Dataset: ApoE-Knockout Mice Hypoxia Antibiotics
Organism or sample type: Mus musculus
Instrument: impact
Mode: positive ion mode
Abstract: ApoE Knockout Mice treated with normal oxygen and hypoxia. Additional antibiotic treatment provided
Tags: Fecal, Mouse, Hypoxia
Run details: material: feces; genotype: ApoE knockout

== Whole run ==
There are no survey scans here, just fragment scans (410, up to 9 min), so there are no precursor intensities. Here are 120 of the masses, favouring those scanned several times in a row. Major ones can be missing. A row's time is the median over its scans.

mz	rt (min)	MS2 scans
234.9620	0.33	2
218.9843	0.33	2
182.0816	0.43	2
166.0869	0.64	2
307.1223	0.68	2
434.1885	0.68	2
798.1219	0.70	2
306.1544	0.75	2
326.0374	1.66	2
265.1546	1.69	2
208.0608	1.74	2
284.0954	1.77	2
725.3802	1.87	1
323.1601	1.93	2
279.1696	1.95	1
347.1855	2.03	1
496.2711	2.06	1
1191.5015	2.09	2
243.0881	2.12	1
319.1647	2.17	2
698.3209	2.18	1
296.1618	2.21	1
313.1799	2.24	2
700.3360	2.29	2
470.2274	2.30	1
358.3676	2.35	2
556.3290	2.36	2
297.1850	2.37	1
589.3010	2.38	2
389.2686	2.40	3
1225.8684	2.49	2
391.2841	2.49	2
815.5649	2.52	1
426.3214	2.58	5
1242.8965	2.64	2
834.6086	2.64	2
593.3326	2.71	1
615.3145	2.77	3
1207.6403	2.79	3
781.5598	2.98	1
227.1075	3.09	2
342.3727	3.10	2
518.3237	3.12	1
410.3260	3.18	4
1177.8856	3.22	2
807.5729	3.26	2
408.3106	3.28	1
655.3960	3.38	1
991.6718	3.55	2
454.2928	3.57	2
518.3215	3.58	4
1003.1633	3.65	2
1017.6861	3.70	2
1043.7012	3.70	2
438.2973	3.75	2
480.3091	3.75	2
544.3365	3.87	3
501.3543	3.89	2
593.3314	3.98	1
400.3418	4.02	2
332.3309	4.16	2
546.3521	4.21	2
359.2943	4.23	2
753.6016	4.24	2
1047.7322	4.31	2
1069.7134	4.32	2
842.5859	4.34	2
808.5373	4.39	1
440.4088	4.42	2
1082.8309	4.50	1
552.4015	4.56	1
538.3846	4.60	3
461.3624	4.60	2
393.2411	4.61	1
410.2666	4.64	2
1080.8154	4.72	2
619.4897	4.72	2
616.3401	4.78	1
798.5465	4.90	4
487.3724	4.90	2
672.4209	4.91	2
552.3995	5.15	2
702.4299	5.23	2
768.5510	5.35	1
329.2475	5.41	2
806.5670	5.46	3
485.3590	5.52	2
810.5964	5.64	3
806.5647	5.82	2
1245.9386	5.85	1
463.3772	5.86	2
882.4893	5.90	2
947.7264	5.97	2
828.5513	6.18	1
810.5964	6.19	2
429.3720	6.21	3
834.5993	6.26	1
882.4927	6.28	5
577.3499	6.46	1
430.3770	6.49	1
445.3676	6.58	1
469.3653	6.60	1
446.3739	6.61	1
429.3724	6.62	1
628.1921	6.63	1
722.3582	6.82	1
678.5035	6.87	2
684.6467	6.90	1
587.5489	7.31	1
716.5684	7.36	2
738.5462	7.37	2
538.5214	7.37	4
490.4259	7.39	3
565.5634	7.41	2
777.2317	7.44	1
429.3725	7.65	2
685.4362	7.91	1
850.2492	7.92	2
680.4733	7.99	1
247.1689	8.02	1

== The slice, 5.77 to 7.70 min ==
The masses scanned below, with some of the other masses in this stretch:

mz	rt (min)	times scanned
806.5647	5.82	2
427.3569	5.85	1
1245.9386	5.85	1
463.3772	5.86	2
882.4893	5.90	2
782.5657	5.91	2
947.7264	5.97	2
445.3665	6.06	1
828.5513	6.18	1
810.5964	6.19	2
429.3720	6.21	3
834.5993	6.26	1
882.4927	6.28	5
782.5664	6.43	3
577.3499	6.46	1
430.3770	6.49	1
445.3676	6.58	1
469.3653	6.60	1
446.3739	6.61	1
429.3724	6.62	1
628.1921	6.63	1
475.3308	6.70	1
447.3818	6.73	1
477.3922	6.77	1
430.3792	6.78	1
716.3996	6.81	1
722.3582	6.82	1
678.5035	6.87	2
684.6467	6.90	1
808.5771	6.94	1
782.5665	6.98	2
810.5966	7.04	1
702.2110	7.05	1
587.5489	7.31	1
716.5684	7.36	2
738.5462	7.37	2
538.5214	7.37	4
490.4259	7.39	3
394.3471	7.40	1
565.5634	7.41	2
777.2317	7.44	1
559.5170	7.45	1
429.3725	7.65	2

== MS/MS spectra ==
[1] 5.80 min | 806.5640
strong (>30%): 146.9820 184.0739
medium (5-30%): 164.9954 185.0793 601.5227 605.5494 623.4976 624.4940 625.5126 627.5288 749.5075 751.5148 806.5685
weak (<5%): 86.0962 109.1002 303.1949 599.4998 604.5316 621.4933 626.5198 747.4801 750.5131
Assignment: C46H81NO8P+; most likely C46H80NO8P as [M+H]+. No structure assigned. Likely class: Glycerophospholipids.
Fragment ions: 806.5685: C46H81NO8P+ (precursor) | 605.5494: C39H73O4+ | 604.5316: C38H70NO4+ | 184.0739: C5H15NO4P+ | 164.9954: C4H6O5P+

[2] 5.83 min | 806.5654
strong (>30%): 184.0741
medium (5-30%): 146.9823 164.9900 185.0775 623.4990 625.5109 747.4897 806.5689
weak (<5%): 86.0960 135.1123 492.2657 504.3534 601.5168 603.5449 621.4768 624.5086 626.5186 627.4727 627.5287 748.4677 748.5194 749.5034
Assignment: C46H81NO8P+; most likely C46H80NO8P as [M+H]+. No structure assigned. Likely class: Glycerophospholipids.
Fragment ions: 806.5689: C46H81NO8P+ (precursor) | 184.0741: C5H15NO4P+

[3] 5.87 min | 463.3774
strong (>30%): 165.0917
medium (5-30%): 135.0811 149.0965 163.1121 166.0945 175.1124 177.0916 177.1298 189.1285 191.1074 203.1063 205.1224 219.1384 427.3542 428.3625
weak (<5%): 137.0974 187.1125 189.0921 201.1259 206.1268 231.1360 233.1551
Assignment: C29H51O4+; most likely C29H50O4 as [M+H]+. No structure assigned.
Fragment ions: 233.1551: C15H21O2+ | 219.1384: C14H19O2+ | 205.1224: C13H17O2+ | 203.1063: C13H15O2+ | 191.1074: C12H15O2+ | 189.1285: C13H17O+ | 189.0921: C12H13O2+ | 187.1125: C13H15O+ | 177.0916: C11H13O2+ | 175.1124: C12H15O+ | 165.0917: C10H13O2+ | 163.1121: C11H15O+ | 149.0965: C10H13O+ | 135.0811: C9H11O+
Ranked candidates for C29H50O4 [M+H]+: 22% Cc1c(C)c2c(c(C)c1O)CCC(C)(CCCC(C)CCCC(C)(O)CCCC(C)(C)O)O2 | 5% Cc1c(C)c2c(c(C)c1O)CCC(C)(CCCC(C)CC(O)CC(C)CCCC(C)(C)O)O2 | 4% CC1=C(C)C(=O)C(CCC(C)(O)CCCC(C)CCCC(C)CCCC(C)CO)=C(C)C1=O | 69% none of these

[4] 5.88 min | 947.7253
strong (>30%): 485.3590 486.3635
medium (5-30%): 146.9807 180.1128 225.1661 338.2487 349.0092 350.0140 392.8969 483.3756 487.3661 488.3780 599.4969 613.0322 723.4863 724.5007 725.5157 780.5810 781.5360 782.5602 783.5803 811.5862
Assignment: Ion formula C58H100NaO8+; adduct and structure open. Another ion of the same compound would help confirm this.

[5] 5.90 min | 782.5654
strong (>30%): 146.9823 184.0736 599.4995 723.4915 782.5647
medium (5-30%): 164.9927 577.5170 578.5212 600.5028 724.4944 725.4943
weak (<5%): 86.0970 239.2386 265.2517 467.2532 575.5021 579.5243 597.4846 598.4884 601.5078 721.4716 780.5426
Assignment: Ion formula C42H82NNaO8P+; adduct and structure open. Likely class: Glycerophospholipids.
Fragment ions: 782.5647: C42H82NNaO8P+ (precursor) | 723.4915: C39H73NaO8P+ | 599.4995: C37H68NaO4+ | 467.2532: C23H41NaO6P+ | 164.9927: C2H7NaO5P+ | 146.9823: C2H5NaO4P+ | 86.0970: C5H12N+

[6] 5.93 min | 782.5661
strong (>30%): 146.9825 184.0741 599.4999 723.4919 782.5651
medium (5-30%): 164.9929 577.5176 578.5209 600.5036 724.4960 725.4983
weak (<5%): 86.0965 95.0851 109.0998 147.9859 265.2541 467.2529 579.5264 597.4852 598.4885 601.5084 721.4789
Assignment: Ion formula C42H82NNaO8P+; adduct and structure open. Likely class: Glycerophospholipids.
Fragment ions: 782.5651: C42H82NNaO8P+ (precursor) | 723.4919: C39H73NaO8P+ | 599.4999: C37H68NaO4+ | 467.2529: C23H41NaO6P+ | 164.9929: C2H7NaO5P+ | 146.9825: C2H5NaO4P+ | 86.0965: C5H12N+

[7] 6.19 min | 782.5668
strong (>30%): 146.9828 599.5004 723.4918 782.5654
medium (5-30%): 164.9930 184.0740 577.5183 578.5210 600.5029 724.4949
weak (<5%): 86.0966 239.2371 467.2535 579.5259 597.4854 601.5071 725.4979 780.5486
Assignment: C42H82NNaO8P+; most likely C42H82NO8P as [M+Na]+. No structure assigned. Likely class: Glycerophospholipids.
Fragment ions: 782.5654: C42H82NNaO8P+ (precursor) | 723.4918: C39H73NaO8P+ | 164.9930: C2H7NaO5P+ | 146.9828: C2H5NaO4P+

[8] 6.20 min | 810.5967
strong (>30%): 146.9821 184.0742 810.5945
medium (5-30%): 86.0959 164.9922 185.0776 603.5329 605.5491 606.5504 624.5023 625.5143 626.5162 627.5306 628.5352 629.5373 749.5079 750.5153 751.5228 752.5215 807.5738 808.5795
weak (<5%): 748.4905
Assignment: Likely the lipid PC 38:4 (C46H84NO8P, [M+H]+). This scan alone may not settle the call.
Fragment ions: 810.5945: C46H85NO8P+ (precursor) | 752.5215: C42H75NO8P+ | 625.5143: C34H74O7P+ | 605.5491: C39H73O4+ | 603.5329: C39H71O4+ | 184.0742: C5H15NO4P+ | 86.0959: C5H12N+

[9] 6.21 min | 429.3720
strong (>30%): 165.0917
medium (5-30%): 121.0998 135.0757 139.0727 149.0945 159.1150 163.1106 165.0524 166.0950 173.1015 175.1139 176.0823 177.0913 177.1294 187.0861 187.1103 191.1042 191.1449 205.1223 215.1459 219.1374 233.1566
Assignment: Ion formula C29H49O2+; adduct and structure open.
Fragment ions: 219.1374: C14H19O2+ | 205.1223: C13H17O2+ | 177.0913: C11H13O2+ | 165.0917: C10H13O2+

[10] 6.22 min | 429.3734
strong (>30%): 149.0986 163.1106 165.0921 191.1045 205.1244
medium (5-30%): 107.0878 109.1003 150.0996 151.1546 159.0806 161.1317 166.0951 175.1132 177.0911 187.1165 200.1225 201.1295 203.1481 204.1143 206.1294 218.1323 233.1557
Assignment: Ion formula C29H49O2+; adduct and structure open. This scan alone may not settle the call.

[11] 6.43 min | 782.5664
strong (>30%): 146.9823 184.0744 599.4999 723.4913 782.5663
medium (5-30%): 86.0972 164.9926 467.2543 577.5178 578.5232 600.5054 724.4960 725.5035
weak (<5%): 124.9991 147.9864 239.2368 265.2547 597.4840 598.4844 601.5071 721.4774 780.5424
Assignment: Ion formula C42H82NNaO8P+; adduct and structure open. Likely class: Glycerophospholipids.
Fragment ions: 782.5663: C42H82NNaO8P+ (precursor) | 723.4913: C39H73NaO8P+ | 599.4999: C37H68NaO4+ | 467.2543: C23H41NaO6P+ | 164.9926: C2H7NaO5P+ | 146.9823: C2H5NaO4P+ | 86.0972: C5H12N+

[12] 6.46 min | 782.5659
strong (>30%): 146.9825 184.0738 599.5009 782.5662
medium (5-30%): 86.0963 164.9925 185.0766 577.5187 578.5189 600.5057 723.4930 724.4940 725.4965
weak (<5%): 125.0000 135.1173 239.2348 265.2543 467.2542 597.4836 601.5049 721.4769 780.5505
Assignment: Ion formula C42H82NNaO8P+; adduct and structure open. Likely class: Glycerophospholipids.
Fragment ions: 782.5662: C42H82NNaO8P+ (precursor) | 723.4930: C39H73NaO8P+ | 467.2542: C23H41NaO6P+ | 164.9925: C2H7NaO5P+ | 146.9825: C2H5NaO4P+ | 86.0963: C5H12N+

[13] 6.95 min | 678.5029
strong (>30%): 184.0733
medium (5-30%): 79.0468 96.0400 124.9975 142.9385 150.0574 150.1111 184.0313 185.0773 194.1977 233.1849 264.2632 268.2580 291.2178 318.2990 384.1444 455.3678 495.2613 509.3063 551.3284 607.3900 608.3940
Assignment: PC 28:0, C36H72NO8P, [M+H]+; phosphatidylcholine by its class-specific fragments.
Fragment ions: 455.3678: C27H52O3P+ | 318.2990: C18H40NO3+ | 291.2178: C15H31O5+ | 184.0733: C5H15NO4P+

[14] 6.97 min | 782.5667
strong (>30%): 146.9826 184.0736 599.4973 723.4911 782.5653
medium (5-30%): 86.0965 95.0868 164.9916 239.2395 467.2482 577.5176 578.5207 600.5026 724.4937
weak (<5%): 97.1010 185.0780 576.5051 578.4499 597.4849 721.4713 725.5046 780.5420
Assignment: C42H82NNaO8P+; most likely C42H82NO8P as [M+Na]+. No structure assigned. Likely class: Glycerophospholipids.
Fragment ions: 782.5653: C42H82NNaO8P+ (precursor) | 723.4911: C39H73NaO8P+ | 164.9916: C2H7NaO5P+ | 146.9826: C2H5NaO4P+ | 86.0965: C5H12N+

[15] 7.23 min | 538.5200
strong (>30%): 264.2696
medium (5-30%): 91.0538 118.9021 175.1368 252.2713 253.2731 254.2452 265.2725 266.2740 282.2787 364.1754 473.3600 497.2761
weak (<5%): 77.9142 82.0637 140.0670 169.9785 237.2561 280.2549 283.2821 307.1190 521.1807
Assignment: Cer 18:1;O2/16:0, C34H67NO3, [M+H]+; ceramide by its class-specific fragments.
Fragment ions: 282.2787: C18H36NO+ | 264.2696: C18H34N+ | 91.0538: C7H7+

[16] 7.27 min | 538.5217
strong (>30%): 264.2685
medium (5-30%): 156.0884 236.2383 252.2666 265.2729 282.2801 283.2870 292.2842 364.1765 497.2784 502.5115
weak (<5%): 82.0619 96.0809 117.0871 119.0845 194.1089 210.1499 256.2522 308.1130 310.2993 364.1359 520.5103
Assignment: ceramide; Cer 18:1;O2/16:0; C34H67NO3; [M+H]+.
Fragment ions: 520.5103: C34H66NO2+ | 282.2801: C18H36NO+ | 264.2685: C18H34N+ | 236.2383: C16H30N+ | 210.1499: C12H20NO2+ | 96.0809: C6H10N+

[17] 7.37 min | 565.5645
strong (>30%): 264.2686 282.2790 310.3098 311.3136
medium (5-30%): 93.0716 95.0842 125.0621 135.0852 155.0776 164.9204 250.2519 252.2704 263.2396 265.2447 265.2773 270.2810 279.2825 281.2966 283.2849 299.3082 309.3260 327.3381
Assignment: [M+H]+ of C36H72N2O2; a weak lead is N-[2-(hexadecanoylamino)ethyl]octadecanamide, CCCCCCCCCCCCCCCCCC(=O)NCCNC(=O)CCCCCCCCCCCCCCC or something close to it.
Fragment ions: 327.3381: C20H43N2O+ | 310.3098: C20H40NO+ | 309.3260: C20H41N2+ | 282.2790: C18H36NO+ | 281.2966: C18H37N2+ | 270.2810: C17H36NO+ | 264.2686: C18H34N+ | 250.2519: C17H32N+

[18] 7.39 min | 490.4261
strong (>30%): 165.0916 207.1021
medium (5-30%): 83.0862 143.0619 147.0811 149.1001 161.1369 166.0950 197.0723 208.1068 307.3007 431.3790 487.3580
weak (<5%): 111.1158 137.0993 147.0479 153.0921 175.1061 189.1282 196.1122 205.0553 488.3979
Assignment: alpha-TOCHOPHERYL ACETATE, CC(=O)Oc1c(C)c(C)c2c(c1C)CCC(C)(CCCC(C)CCCC(C)CCCC(C)C)O2 or a close isomer (C31H52O3, [M+NH4]+). This scan alone may not settle the call.
Fragment ions: 307.3007: C21H39O+ | 207.1021: C12H15O3+ | 196.1122: C14H14N+ | 189.1282: C13H17O+ | 165.0916: C10H13O2+ | 153.0921: C9H13O2+ | 147.0811: C10H11O+ | 83.0862: C6H11+
Ranked candidates for C31H52O3 [M+NH4]+: 25% alpha-TOCHOPHERYL ACETATE, CC(=O)Oc1c(C)c(C)c2c(c1C)CCC(C)(CCCC(C)CCCC(C)CCCC(C)C)O2 | 10% CC(=O)Oc1c(C)c(C)c2c(c1C)CCC(C)(CCCCC(C)CCCC(C)CCC(C)C)O2 | 10% CCCCCCCCCCCCCCCCC1(C)CCc2c(C)c(OC(C)=O)c(C)c(C)c2O1 | 6% CCC(CCCC(C)CCCC(C)C)CCC1(C)CCc2c(C)c(OC(C)=O)c(C)c(C)c2O1 | 5% CCC(C)CCCC(C)CCCC(C)CCC1(C)CCc2c(C)c(OC(C)=O)c(C)c(C)c2O1 | 44% none of these

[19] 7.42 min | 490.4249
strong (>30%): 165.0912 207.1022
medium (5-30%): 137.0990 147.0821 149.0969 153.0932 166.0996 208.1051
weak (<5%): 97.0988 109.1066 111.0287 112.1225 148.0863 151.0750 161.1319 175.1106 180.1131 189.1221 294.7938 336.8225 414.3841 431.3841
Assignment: [M+NH4]+ of C31H52O3; a weak lead is alpha-TOCHOPHERYL ACETATE, CC(=O)Oc1c(C)c(C)c2c(c1C)CCC(C)(CCCC(C)CCCC(C)CCCC(C)C)O2 or something close to it. Likely class: Prenol lipids. This scan alone may not settle the call.
Fragment ions: 207.1022: C12H15O3+ | 165.0912: C10H13O2+ | 149.0969: C10H13O+

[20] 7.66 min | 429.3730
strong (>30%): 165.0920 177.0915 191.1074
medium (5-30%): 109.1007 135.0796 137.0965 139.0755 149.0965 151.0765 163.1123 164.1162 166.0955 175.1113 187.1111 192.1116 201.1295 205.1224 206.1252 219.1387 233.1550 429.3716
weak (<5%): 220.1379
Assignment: C29H49O2+; most likely C29H48O2 as [M+H]+. No structure assigned. Likely class: Prenol lipids.
Fragment ions: 429.3716: C29H49O2+ (precursor) | 233.1550: C15H21O2+ | 219.1387: C14H19O2+ | 205.1224: C13H17O2+ | 191.1074: C12H15O2+ | 187.1111: C13H15O+ | 177.0915: C11H13O2+ | 175.1113: C12H15O+ | 165.0920: C10H13O2+ | 163.1123: C11H15O+ | 149.0965: C10H13O+ | 139.0755: C8H11O2+ | 137.0965: C9H13O+ | 135.0796: C9H11O+ | 109.1007: C8H13+

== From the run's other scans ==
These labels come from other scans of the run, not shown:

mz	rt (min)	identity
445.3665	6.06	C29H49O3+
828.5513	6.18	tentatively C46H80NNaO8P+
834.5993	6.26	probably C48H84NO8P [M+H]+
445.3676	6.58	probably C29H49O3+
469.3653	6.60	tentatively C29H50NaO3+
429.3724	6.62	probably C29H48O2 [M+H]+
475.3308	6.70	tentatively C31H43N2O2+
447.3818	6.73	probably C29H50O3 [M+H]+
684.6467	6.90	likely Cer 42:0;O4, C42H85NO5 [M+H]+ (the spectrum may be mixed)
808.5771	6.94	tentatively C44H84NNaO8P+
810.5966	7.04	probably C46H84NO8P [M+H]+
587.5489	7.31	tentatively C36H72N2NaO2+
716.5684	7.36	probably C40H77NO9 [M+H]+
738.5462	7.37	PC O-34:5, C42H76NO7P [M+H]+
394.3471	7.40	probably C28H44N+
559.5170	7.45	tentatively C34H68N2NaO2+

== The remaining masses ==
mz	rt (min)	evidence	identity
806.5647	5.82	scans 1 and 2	probably C46H80NO8P [M+H]+
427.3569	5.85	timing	probably [M+H-2H2O]+ of the molecule that gives 463.3772 (C29H50O4)
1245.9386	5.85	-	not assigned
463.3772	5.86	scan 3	probably C29H50O4 [M+H]+
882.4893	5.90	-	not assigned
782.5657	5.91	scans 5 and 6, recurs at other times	C42H82NNaO8P+ (perhaps background, or a peak's tail)
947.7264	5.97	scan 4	probably C58H100NaO8+
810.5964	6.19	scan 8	likely PC 38:4, C46H84NO8P [M+H]+
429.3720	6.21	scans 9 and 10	C29H49O2+
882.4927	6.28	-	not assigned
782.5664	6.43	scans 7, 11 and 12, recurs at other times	probably C42H82NO8P [M+Na]+ (perhaps background, or a peak's tail)
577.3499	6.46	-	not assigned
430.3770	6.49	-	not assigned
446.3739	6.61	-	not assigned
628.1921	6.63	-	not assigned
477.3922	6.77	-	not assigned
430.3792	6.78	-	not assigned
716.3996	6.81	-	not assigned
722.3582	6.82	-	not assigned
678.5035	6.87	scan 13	PC 28:0, C36H72NO8P [M+H]+
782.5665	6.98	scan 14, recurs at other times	probably C42H82NO8P [M+Na]+ (perhaps background, or a peak's tail)
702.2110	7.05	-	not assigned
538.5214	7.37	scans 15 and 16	Cer 18:1;O2/16:0, C34H67NO3 [M+H]+
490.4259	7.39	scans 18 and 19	likely alpha-TOCHOPHERYL ACETATE or an isomer, C31H52O3 [M+NH4]+
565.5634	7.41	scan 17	tentatively N-[2-(hexadecanoylamino)ethyl]octadecanamide or an isomer, C36H72N2O2 [M+H]+, usually a lab contaminant
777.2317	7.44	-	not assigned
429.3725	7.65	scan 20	probably C29H48O2 [M+H]+

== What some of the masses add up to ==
- At 5.86 min, 2 masses probably come from one molecule, C29H50O4: 463.3772 [M+H]+ and 427.3569 [M+H-2H2O]+.